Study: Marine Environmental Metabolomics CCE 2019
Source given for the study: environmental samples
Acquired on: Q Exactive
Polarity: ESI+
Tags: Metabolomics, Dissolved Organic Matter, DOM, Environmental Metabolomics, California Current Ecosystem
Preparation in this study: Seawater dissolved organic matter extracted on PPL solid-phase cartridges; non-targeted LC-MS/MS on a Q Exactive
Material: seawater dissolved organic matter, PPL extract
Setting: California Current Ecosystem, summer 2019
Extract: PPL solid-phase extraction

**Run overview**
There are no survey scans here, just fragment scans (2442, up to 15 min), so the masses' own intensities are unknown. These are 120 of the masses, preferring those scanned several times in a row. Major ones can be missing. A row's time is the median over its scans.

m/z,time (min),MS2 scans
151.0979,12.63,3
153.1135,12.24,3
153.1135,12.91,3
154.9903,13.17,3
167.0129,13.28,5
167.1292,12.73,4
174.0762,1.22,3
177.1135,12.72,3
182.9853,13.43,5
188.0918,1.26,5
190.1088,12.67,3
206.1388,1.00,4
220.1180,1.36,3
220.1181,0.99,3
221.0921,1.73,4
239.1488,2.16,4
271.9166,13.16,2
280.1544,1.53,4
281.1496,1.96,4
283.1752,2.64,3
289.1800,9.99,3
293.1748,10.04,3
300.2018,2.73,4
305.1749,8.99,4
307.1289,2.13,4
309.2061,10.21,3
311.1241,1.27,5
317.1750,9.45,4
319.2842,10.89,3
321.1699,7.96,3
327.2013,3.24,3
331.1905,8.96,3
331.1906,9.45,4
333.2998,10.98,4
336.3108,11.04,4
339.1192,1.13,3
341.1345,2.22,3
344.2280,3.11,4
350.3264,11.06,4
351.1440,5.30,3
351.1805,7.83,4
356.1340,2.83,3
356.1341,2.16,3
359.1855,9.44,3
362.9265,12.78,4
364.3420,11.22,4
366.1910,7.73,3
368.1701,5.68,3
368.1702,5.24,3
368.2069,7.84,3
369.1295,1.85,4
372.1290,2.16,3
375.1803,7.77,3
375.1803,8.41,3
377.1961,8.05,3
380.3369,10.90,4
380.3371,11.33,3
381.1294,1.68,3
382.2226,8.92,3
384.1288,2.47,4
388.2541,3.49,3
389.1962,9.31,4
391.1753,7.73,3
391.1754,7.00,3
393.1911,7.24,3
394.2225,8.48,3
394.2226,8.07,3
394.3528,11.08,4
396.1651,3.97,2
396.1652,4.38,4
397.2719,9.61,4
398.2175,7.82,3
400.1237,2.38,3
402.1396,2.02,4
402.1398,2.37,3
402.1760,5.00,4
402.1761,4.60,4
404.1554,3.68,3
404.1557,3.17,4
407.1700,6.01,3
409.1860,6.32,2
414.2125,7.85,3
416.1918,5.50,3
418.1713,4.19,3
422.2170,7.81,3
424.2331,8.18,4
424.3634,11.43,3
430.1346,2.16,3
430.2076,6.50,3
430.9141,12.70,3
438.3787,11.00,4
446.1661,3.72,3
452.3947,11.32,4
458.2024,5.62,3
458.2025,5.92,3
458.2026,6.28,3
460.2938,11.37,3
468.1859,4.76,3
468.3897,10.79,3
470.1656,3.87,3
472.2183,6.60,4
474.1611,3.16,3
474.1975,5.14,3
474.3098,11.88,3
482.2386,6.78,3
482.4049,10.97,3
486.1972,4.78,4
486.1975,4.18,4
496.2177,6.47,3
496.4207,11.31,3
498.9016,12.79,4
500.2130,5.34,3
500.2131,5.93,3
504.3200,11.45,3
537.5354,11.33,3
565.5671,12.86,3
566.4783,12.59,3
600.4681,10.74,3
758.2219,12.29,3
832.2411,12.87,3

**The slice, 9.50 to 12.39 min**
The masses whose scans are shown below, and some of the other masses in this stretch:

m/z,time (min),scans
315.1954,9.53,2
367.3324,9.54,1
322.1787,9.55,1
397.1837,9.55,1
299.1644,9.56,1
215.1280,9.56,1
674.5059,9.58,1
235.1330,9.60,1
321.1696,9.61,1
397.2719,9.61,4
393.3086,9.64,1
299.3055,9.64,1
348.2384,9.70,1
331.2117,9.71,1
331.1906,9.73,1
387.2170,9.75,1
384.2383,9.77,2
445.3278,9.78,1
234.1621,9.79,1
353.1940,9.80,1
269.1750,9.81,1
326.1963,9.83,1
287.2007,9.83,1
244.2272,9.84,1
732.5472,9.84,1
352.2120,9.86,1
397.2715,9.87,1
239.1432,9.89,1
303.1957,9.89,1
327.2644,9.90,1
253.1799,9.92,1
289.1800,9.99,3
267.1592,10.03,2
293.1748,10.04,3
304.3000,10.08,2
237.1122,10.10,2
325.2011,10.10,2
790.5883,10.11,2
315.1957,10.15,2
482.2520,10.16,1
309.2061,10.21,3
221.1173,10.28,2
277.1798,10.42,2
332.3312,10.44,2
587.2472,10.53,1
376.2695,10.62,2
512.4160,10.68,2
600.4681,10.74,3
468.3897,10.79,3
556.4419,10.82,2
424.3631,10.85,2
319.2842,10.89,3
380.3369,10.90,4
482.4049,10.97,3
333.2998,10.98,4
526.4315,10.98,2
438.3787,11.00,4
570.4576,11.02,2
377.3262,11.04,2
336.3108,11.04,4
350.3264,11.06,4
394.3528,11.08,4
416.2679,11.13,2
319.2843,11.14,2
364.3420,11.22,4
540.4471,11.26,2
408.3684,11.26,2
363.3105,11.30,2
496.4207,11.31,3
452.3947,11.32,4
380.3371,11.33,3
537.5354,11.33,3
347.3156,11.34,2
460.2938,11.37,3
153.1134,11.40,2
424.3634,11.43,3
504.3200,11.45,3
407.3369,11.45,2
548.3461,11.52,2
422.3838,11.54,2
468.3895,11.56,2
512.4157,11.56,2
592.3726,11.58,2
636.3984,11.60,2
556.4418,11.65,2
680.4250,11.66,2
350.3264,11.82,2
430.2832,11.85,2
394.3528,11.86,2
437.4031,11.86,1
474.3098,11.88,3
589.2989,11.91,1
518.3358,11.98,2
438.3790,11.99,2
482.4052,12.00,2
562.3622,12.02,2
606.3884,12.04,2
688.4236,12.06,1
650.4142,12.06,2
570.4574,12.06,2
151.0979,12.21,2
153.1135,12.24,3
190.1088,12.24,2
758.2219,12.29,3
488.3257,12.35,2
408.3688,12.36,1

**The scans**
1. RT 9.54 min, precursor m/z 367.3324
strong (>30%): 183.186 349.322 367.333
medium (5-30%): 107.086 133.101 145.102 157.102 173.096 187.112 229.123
Composition C22H43N2O2+; not identified further. This scan alone may not settle the call.
Peaks: 107.086 C8H11+; 133.101 C10H13+; 145.102 C11H13+; 157.102 C12H13+; 173.096 C12H13O+; 183.186 C11H23N2+; 187.112 C13H15O+; 349.322 C22H41N2O+ loss of H2O; 367.333 C22H43N2O2+ (precursor)

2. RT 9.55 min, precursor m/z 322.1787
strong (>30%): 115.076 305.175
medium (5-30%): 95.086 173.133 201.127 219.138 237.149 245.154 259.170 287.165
Low-mass fragments fit 173.133 C13H17+, 115.076 C6H11O2+, 95.086 C7H11+. No confident formula. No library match.

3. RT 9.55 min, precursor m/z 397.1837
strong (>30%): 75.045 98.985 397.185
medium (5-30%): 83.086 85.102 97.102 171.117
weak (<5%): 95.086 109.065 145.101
Ion formula probably C18H30NaO8+.
Peaks: 75.045 C3H7O2+; 83.086 C6H11+; 85.102 C6H13+; 95.086 C7H11+; 97.102 C7H13+; 109.065 C7H9O+; 145.101 C11H13+; 171.117 C13H15+; 397.185 C18H30NaO8+ (precursor)

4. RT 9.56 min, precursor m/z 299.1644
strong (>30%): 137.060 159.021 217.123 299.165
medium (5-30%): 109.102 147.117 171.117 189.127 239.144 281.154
Composition C19H23O3+; not identified further.
Peaks: 109.102 C8H13+; 137.060 C8H9O2+; 147.117 C11H15+; 171.117 C13H15+; 189.127 C13H17O+; 217.123 C14H17O2+ loss of C5H6O; 239.144 C17H19O+ loss of C2H4O2; 299.165 C19H23O3+ (precursor)

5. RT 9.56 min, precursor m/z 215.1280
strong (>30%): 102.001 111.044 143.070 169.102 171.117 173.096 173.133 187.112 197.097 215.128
Composition C11H19O4+; not identified further. This scan alone may not settle the call.

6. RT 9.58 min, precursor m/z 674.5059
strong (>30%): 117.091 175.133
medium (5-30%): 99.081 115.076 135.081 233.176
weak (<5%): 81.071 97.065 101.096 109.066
Tentatively PPG (11), CC(O)COC(C)COC(C)COC(C)COC(C)COC(C)COC(C)COC(C)COC(C)COC(C)COC(C)CO (C33H68O12, [M+NH4]+). Likely class: Organooxygen compounds.
Candidates for C33H68O12 [M+NH4]+, with the chance of each: 70% PPG (11), CC(O)COC(C)COC(C)COC(C)COC(C)COC(C)COC(C)COC(C)COC(C)COC(C)COC(C)CO; 30% other
Peaks: 81.071 C6H9+; 97.065 C6H9O+; 99.081 C6H11O+; 101.096 C6H13O+; 115.076 C6H11O2+; 117.091 C6H13O2+; 135.081 C9H11O+; 175.133 C9H19O3+; 233.176 C12H25O4+

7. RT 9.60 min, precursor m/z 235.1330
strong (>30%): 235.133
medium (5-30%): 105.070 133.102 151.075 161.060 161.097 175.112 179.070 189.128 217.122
C14H19O3+; most likely C14H18O3 as [M+H]+. No structure assigned.
Peaks: 105.070 C8H9+; 133.102 C10H13+; 151.075 C9H11O2+ loss of C5H8O; 161.060 C10H9O2+ loss of C4H10O; 161.097 C11H13O+ loss of C3H6O2; 175.112 C12H15O+ loss of C2H4O2; 179.070 C10H11O3+ loss of C4H8; 189.128 C13H17O+ loss of CH2O2; 235.133 C14H19O3+ (precursor)

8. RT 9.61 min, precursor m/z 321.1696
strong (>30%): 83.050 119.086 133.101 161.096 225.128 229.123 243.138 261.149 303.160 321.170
C18H25O5+; most likely C18H24O5 as [M+H]+. No structure assigned.
Peaks: 83.050 C5H7O+; 119.086 C9H11+; 133.101 C10H13+; 161.096 C11H13O+; 225.128 C16H17O+; 229.123 C15H17O2+ loss of C3H8O3; 261.149 C16H21O3+ loss of C2H4O2; 303.160 C18H23O4+ loss of H2O; 321.170 C18H25O5+ (precursor)

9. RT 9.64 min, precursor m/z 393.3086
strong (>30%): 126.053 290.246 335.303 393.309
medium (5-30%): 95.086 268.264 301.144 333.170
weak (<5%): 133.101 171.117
Ion formula probably C21H42N2NaO3+. Likely class: Carboxylic acids and derivatives.
Peaks: 95.086 C7H11+; 126.053 C4H9NNaO2+; 133.101 C10H13+; 171.117 C13H15+; 268.264 C17H34NO+; 290.246 C17H33NNaO+; 393.309 C21H42N2NaO3+ (precursor)

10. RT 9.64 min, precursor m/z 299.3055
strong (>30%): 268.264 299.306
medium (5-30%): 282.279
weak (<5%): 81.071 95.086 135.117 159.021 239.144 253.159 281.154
Tentatively N-[3-(methylamino)propyl]tetradecanamide, CCCCCCCCCCCCCC(=O)NCCCNC or a related isomer (C18H38N2O, [M+H]+).
Peaks: 268.264 C17H34NO+ loss of CH5N; 299.306 C18H39N2O+ (precursor)

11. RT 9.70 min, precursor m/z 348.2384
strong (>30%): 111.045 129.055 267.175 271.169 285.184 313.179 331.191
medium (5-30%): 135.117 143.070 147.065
C17H34NO6+; most likely C17H30O6 as [M+NH4]+. No structure assigned.

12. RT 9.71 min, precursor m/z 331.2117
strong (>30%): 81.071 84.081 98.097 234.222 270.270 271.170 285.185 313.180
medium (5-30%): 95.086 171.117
Elutes with scan 11, and the two masses fit one molecule, C17H30O6, as [M+NH4]+ there and [M+H]+ here. From this scan alone: Low-mass fragments fit 98.097 C6H12N+, 95.086 C7H11+, 84.081 C5H10N+, 81.071 C6H9+. No confident formula. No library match.

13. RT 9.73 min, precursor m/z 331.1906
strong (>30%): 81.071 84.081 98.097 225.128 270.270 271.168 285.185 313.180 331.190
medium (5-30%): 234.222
Losses from the precursor: H2O to 313.180, CH2O2 to 285.185. Low-mass fragments fit 98.097 C6H12N+, 84.081 C5H10N+, 81.071 C6H9+. No confident formula. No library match.

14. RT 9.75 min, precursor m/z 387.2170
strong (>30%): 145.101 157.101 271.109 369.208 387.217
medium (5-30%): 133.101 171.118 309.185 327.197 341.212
Composition C23H31O5+; not identified further.
Peaks: 133.101 C10H13+; 145.101 C11H13+; 157.101 C12H13+; 171.118 C13H15+; 327.197 C21H27O3+ loss of C2H4O2; 341.212 C22H29O3+ loss of CH2O2; 369.208 C23H29O4+ loss of H2O; 387.217 C23H31O5+ (precursor)

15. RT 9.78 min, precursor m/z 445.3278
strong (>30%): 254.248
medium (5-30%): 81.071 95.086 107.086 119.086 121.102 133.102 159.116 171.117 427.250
Low-mass fragments fit 133.102 C10H13+, 121.102 C9H13+, 119.086 C9H11+, 107.086 C8H11+, 95.086 C7H11+, 81.071 C6H9+. No confident formula. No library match.

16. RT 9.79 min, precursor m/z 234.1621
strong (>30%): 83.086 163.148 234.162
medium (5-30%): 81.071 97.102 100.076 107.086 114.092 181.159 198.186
Ion formula probably C12H25ClNO+.
Peaks: 81.071 C6H9+; 83.086 C6H11+; 97.102 C7H13+; 100.076 C5H10NO+; 107.086 C8H11+; 114.092 C6H12NO+; 198.186 C12H24NO+ loss of HCl; 234.162 C12H25ClNO+ (precursor)

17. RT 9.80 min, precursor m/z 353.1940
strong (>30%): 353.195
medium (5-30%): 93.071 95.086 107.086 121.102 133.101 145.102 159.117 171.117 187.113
Ion formula probably C17H30NaO6+. This ion alone may not settle the call.
Peaks: 93.071 C7H9+; 95.086 C7H11+; 107.086 C8H11+; 121.102 C9H13+; 133.101 C10H13+; 145.102 C11H13+; 159.117 C12H15+; 171.117 C13H15+; 187.113 C13H15O+; 353.195 C17H30NaO6+ (precursor)

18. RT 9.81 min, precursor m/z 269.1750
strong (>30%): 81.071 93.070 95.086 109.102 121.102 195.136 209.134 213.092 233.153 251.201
Composition C15H25O4+; not identified further.
Peaks: 81.071 C6H9+; 93.070 C7H9+; 95.086 C7H11+; 109.102 C8H13+; 121.102 C9H13+

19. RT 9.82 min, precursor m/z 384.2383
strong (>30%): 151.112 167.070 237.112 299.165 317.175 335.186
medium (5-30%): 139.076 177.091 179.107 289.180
C20H34NO6+; most likely C20H30O6 as [M+NH4]+. No structure assigned.
Peaks: 139.076 C8H11O2+; 151.112 C10H15O+; 167.070 C9H11O3+; 177.091 C11H13O2+; 179.107 C11H15O2+; 237.112 C13H17O4+; 289.180 C18H25O3+; 299.165 C19H23O3+; 335.186 C19H27O5+

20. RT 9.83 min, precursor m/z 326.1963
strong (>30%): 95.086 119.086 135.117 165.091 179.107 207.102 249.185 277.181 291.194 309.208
Ion formula probably C17H28NO5+.
Candidates for C17H24O5 [M+NH4]+, with the chance of each: 13% CC(=O)OC1CCC2(C)C3C(=O)OCC3C(=O)CC2C1(C)C; 3% C=C1COC(=O)C12CC1(C)C(C)CCC(OC(C)=O)C1C2O; 84% other
Peaks: 95.086 C7H11+; 119.086 C9H11+; 135.117 C10H15+; 165.091 C10H13O2+; 179.107 C11H15O2+; 207.102 C12H15O3+; 249.185 C16H25O2+ loss of CH3NO3

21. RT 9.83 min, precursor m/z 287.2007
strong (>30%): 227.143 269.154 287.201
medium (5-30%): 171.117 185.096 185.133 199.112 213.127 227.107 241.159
Composition C19H27O2+; not identified further.
Peaks: 171.117 C13H15+; 185.096 C13H13O+; 185.133 C14H17+; 199.112 C14H15O+ loss of C5H12O; 241.159 C17H21O+ loss of C2H6O; 287.201 C19H27O2+ (precursor)

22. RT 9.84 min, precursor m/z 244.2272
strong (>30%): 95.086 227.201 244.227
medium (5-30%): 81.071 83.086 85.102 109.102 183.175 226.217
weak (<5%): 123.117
Tentatively N-lauroylethanolamine, CCCCCCCCCCCC(=O)NCCO or a related isomer (C14H29NO2, [M+H]+). Likely class: Organonitrogen compounds.
Peaks: 81.071 C6H9+; 83.086 C6H11+; 85.102 C6H13+; 95.086 C7H11+; 109.102 C8H13+; 123.117 C9H15+; 183.175 C12H23O+ loss of C2H7NO; 226.217 C14H28NO+ loss of H2O; 227.201 C14H27O2+ loss of NH3; 244.227 C14H30NO2+ (precursor)

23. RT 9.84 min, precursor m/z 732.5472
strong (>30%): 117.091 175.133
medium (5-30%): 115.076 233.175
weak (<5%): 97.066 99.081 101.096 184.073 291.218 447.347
[M+NH4]+ of C36H74O13, probably PPG (12), CC(O)COC(C)COC(C)COC(C)COC(C)COC(C)COC(C)COC(C)COC(C)COC(C)COC(C)COC(C)CO. Likely class: Organooxygen compounds.
Candidates for C36H74O13 [M+NH4]+, with the chance of each: 88% PPG (12), CC(O)COC(C)COC(C)COC(C)COC(C)COC(C)COC(C)COC(C)COC(C)COC(C)COC(C)COC(C)CO; 12% other
Peaks: 97.066 C6H9O+; 99.081 C6H11O+; 115.076 C6H11O2+; 117.091 C6H13O2+; 175.133 C9H19O3+; 233.175 C12H25O4+

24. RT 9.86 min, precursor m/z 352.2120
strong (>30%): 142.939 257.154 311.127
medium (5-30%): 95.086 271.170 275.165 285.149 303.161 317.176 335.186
C19H30NO5+; most likely C19H26O5 as [M+NH4]+. No structure assigned.
Peaks: 95.086 C7H11+; 257.154 C17H21O2+; 271.170 C18H23O2+; 275.165 C17H23O3+ loss of C2H7NO2; 285.149 C18H21O3+; 317.176 C19H25O4+ loss of H2O + NH3; 335.186 C19H27O5+ loss of NH3

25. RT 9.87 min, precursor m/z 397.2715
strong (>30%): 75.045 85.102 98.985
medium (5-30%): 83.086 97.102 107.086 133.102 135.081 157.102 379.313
Probably LPA O-16:0, C19H41O6P, as [M+H]+.
Peaks: 75.045 C3H7O2+; 83.086 C6H11+; 85.102 C6H13+; 97.102 C7H13+; 98.985 H4O4P+; 107.086 C8H11+; 133.102 C10H13+; 135.081 C9H11O+; 157.102 C12H13+

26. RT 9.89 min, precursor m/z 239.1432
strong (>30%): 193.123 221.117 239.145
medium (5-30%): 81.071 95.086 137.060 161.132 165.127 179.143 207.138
Ion formula probably C17H19O+. This scan alone may not settle the call.

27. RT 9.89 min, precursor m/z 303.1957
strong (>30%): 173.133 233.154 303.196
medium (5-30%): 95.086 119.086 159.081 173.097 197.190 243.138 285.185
Composition C19H27O3+; not identified further.
Peaks: 95.086 C7H11+; 119.086 C9H11+; 159.081 C11H11O+; 173.097 C12H13O+; 173.133 C13H17+; 233.154 C15H21O2+ loss of C4H6O; 243.138 C16H19O2+ loss of C3H8O; 285.185 C19H25O2+ loss of H2O; 303.196 C19H27O3+ (precursor)

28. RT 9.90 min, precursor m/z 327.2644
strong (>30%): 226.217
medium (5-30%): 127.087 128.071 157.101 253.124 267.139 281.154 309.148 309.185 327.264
Ion formula probably C18H35N2O3+.
Peaks: 127.087 C6H11N2O+; 128.071 C6H10NO2+; 157.101 C12H13+; 226.217 C14H28NO+; 327.264 C18H35N2O3+ (precursor)

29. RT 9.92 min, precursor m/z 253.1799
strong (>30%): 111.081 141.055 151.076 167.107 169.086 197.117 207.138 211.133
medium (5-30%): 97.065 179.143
C15H25O3+; most likely C15H24O3 as [M+H]+. No structure assigned.
Peaks: 97.065 C6H9O+; 111.081 C7H11O+; 141.055 C7H9O3+; 151.076 C9H11O2+; 167.107 C10H15O2+ loss of C5H10O; 169.086 C9H13O3+ loss of C6H12; 179.143 C12H19O+ loss of C3H6O2; 197.117 C11H17O3+ loss of C4H8; 211.133 C12H19O3+ loss of C3H6

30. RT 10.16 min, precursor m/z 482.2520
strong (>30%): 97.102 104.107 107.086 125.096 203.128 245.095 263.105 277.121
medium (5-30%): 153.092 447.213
Ion formula probably C22H41ClNO8+.
Peaks: 97.102 C7H13+; 107.086 C8H11+; 125.096 C8H13O+; 153.092 C9H13O2+; 203.128 C10H19O4+; 245.095 C12H18ClO3+; 263.105 C12H20ClO4+; 277.121 C13H22ClO4+

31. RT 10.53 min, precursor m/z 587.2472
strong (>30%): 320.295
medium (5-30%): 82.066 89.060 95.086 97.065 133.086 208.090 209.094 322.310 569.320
Low-mass fragments fit 97.065 C6H9O+, 95.086 C7H11+, 89.060 C4H9O2+, 82.066 C5H8N+. No confident formula. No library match.

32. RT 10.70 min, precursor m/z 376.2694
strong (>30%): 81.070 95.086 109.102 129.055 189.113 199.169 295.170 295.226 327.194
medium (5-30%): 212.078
C19H38NO6+; most likely C19H34O6 as [M+NH4]+. No structure assigned.
Peaks: 81.070 C6H9+; 95.086 C7H11+; 109.102 C8H13+; 129.055 C6H9O3+; 189.113 C9H17O4+; 199.169 C12H23O2+

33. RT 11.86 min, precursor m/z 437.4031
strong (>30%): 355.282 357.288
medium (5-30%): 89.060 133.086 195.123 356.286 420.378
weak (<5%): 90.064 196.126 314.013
Ion formula probably C24H54NO5+. The selected precursor is its M+1 isotope peak.

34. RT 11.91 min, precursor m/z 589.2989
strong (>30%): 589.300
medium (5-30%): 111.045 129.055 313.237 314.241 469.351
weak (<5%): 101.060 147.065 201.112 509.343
Losses from the precursor: SO3 to 509.343. Low-mass fragments fit 129.055 C6H9O3+, 111.045 C6H7O2+, 101.060 C5H9O2+. No confident formula. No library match.

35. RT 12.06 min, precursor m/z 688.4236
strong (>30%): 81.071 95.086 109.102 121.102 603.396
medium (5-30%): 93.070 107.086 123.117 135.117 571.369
Low-mass fragments fit 135.117 C10H15+, 123.117 C9H15+, 121.102 C9H13+, 109.102 C8H13+, 107.086 C8H11+, 95.086 C7H11+, 93.070 C7H9+, 81.071 C6H9+. No confident formula. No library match.

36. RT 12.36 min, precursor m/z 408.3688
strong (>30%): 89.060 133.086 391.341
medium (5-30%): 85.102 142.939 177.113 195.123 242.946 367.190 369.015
Tentatively 2-[2-[2-(2-tetradecoxyethoxy)ethoxy]ethoxy]ethanol, CCCCCCCCCCCCCCOCCOCCOCCOCCO or a related isomer (C22H46O5, [M+NH4]+). Likely class: Organooxygen compounds.
Peaks: 85.102 C6H13+; 195.123 C8H19O5+

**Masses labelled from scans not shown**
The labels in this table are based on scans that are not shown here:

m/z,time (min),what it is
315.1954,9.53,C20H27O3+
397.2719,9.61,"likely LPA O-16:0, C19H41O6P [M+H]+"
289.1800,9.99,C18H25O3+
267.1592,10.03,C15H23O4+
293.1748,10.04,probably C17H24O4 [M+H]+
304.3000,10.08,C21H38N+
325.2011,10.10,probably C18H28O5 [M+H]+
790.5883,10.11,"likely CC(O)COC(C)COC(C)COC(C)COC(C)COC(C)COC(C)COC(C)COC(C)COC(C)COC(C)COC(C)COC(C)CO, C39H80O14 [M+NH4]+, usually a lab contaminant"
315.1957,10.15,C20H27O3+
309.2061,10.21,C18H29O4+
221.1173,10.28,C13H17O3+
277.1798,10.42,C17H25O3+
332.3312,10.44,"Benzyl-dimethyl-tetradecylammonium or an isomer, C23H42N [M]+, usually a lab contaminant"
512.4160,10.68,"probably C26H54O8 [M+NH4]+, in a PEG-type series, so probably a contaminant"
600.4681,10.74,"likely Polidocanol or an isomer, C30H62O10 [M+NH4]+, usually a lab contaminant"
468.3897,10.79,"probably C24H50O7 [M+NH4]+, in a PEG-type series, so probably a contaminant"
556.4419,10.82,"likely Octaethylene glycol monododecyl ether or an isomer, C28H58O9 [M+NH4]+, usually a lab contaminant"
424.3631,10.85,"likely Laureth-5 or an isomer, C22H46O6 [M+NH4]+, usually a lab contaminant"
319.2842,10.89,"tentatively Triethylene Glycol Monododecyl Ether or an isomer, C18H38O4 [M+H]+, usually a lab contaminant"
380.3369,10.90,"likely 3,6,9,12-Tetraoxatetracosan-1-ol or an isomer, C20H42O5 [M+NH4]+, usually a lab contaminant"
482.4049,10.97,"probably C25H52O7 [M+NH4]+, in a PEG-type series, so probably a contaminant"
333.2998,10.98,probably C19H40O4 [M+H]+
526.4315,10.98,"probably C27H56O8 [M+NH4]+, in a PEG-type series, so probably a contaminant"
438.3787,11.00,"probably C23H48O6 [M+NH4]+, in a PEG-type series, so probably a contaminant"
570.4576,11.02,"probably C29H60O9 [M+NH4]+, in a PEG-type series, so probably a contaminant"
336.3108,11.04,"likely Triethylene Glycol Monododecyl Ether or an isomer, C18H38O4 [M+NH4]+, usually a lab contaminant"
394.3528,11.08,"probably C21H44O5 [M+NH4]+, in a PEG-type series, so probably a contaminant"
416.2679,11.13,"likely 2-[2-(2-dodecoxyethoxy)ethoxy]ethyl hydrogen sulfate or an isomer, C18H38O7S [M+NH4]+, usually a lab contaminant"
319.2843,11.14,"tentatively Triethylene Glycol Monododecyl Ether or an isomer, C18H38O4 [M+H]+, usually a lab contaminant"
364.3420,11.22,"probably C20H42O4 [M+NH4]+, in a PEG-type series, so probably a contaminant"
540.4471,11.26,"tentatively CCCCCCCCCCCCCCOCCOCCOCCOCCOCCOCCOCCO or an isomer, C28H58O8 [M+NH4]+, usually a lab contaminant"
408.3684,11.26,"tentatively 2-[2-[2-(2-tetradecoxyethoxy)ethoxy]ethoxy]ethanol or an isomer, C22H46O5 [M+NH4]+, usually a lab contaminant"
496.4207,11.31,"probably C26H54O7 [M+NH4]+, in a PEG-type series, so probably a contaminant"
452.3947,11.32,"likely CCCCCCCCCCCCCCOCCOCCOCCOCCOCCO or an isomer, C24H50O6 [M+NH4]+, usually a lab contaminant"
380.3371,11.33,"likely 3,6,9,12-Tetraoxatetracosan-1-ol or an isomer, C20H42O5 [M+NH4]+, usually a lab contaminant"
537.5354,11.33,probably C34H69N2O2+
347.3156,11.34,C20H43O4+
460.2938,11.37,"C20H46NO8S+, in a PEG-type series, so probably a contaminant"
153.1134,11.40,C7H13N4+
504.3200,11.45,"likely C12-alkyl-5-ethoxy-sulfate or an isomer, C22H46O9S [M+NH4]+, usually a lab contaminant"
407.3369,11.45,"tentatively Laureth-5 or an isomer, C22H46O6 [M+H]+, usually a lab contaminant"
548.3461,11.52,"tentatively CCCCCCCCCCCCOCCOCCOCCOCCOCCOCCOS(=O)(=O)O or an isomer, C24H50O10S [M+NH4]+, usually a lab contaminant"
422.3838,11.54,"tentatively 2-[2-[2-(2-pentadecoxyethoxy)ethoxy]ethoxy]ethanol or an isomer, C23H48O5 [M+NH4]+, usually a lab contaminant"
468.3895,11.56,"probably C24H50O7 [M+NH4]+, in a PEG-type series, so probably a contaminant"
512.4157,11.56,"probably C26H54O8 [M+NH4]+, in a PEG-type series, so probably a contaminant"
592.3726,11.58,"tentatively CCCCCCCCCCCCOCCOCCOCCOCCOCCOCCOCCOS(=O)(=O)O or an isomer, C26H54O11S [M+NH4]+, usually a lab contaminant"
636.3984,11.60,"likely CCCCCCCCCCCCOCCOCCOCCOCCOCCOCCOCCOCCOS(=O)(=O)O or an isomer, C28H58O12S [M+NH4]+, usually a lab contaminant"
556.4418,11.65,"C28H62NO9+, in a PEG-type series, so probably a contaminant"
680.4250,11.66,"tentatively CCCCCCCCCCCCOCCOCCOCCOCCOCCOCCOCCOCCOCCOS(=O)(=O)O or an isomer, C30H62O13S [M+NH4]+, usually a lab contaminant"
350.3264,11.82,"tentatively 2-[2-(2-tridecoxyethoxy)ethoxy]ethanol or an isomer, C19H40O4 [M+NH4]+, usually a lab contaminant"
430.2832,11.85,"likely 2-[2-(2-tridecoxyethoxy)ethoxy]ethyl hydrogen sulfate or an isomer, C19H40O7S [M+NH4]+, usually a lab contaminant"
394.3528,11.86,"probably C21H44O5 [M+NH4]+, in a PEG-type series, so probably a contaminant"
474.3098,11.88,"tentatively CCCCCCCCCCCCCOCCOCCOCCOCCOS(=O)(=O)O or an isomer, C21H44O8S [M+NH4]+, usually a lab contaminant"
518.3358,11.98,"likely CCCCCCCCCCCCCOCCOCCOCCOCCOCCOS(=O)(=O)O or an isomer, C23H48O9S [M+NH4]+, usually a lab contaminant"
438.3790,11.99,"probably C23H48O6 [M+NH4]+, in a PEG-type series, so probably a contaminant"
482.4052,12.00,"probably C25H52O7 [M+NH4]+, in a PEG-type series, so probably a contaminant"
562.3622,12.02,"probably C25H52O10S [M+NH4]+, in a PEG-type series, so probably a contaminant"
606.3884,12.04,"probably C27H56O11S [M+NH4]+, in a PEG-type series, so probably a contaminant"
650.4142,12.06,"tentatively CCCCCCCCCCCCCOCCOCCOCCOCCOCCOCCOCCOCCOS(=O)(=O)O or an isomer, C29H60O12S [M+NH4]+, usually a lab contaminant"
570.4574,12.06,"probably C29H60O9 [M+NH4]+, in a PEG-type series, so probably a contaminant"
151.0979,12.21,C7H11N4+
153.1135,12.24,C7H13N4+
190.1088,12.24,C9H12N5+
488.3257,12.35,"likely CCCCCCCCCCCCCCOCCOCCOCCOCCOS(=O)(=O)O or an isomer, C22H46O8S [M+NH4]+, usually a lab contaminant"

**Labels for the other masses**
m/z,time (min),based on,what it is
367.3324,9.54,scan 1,probably C22H43N2O2+
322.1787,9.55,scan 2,no label
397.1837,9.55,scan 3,tentatively C18H30NaO8+
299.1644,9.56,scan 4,C19H23O3+
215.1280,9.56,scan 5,probably C11H19O4+
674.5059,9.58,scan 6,"tentatively PPG (11), C33H68O12 [M+NH4]+, usually a lab contaminant"
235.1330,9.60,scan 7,probably C14H18O3 [M+H]+
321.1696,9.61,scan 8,probably C18H24O5 [M+H]+
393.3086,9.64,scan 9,tentatively C21H42N2NaO3+
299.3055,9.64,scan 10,"tentatively N-[3-(methylamino)propyl]tetradecanamide or an isomer, C18H38N2O [M+H]+, usually a lab contaminant"
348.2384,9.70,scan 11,probably C17H30O6 [M+NH4]+
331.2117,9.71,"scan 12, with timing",probably [M+H]+ of the molecule that gives 348.2384 (C17H30O6)
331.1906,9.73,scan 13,no label
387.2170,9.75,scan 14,C23H31O5+
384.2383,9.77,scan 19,probably C20H30O6 [M+NH4]+
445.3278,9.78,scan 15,no label
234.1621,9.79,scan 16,tentatively C12H25ClNO+
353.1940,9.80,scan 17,tentatively C17H30NaO6+
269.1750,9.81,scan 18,C15H25O4+
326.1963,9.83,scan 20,tentatively C17H28NO5+
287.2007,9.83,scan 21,C19H27O2+
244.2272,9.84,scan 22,"tentatively N-lauroylethanolamine or an isomer, C14H29NO2 [M+H]+"
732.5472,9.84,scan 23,"likely PPG (12), C36H74O13 [M+NH4]+, usually a lab contaminant"
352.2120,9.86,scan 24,probably C19H26O5 [M+NH4]+
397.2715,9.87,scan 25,"likely LPA O-16:0, C19H41O6P [M+H]+"
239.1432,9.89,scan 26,tentatively C17H19O+
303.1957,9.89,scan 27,C19H27O3+
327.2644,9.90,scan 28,tentatively C18H35N2O3+
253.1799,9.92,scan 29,probably C15H24O3 [M+H]+
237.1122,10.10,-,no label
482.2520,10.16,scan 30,tentatively C22H41ClNO8+
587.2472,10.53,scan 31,no label
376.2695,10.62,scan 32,probably C19H34O6 [M+NH4]+
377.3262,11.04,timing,"probably [M+H]+ of the molecule that gives 394.3528 (C21H44O5), in a PEG-type series, so probably a contaminant"
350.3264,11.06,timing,probably [M+NH4]+ of the molecule that gives 333.2998 (C19H40O4)
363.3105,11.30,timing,"probably [M+H]+ of the molecule that gives 380.3371 (likely 3,6,9,12-Tetraoxatetracosan-1-ol or an isomer), usually a lab contaminant"
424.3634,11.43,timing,"probably [M+NH4]+ of the molecule that gives 407.3369 (tentatively Laureth-5 or an isomer), usually a lab contaminant"
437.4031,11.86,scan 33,perhaps an isotope peak of C24H54NO5+
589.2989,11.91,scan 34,no label
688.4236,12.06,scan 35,no label
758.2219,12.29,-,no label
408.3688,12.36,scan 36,"tentatively 2-[2-[2-(2-tetradecoxyethoxy)ethoxy]ethoxy]ethanol or an isomer, C22H46O5 [M+NH4]+, usually a lab contaminant"

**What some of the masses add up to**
- At 9.70 min, 2 masses probably come from one molecule, C17H30O6: 348.2384 [M+NH4]+ and 331.2117 [M+H]+.
- At 10.98 min, 2 masses probably come from one molecule, C19H40O4: 333.2998 [M+H]+ and 350.3264 [M+NH4]+.
- At 11.08 min, 2 masses probably come from one molecule, C21H44O5, in a PEG-type series, so probably a contaminant: 394.3528 [M+NH4]+ and 377.3262 [M+H]+.
- At 11.33 min, 2 masses probably come from one molecule, likely 3,6,9,12-Tetraoxatetracosan-1-ol or an isomer (C20H42O5), usually a lab contaminant: 380.3371 [M+NH4]+ and 363.3105 [M+H]+.
- At 11.45 min, 2 masses probably come from one molecule, tentatively Laureth-5 or an isomer (C22H46O6), usually a lab contaminant: 407.3369 [M+H]+ and 424.3634 [M+NH4]+.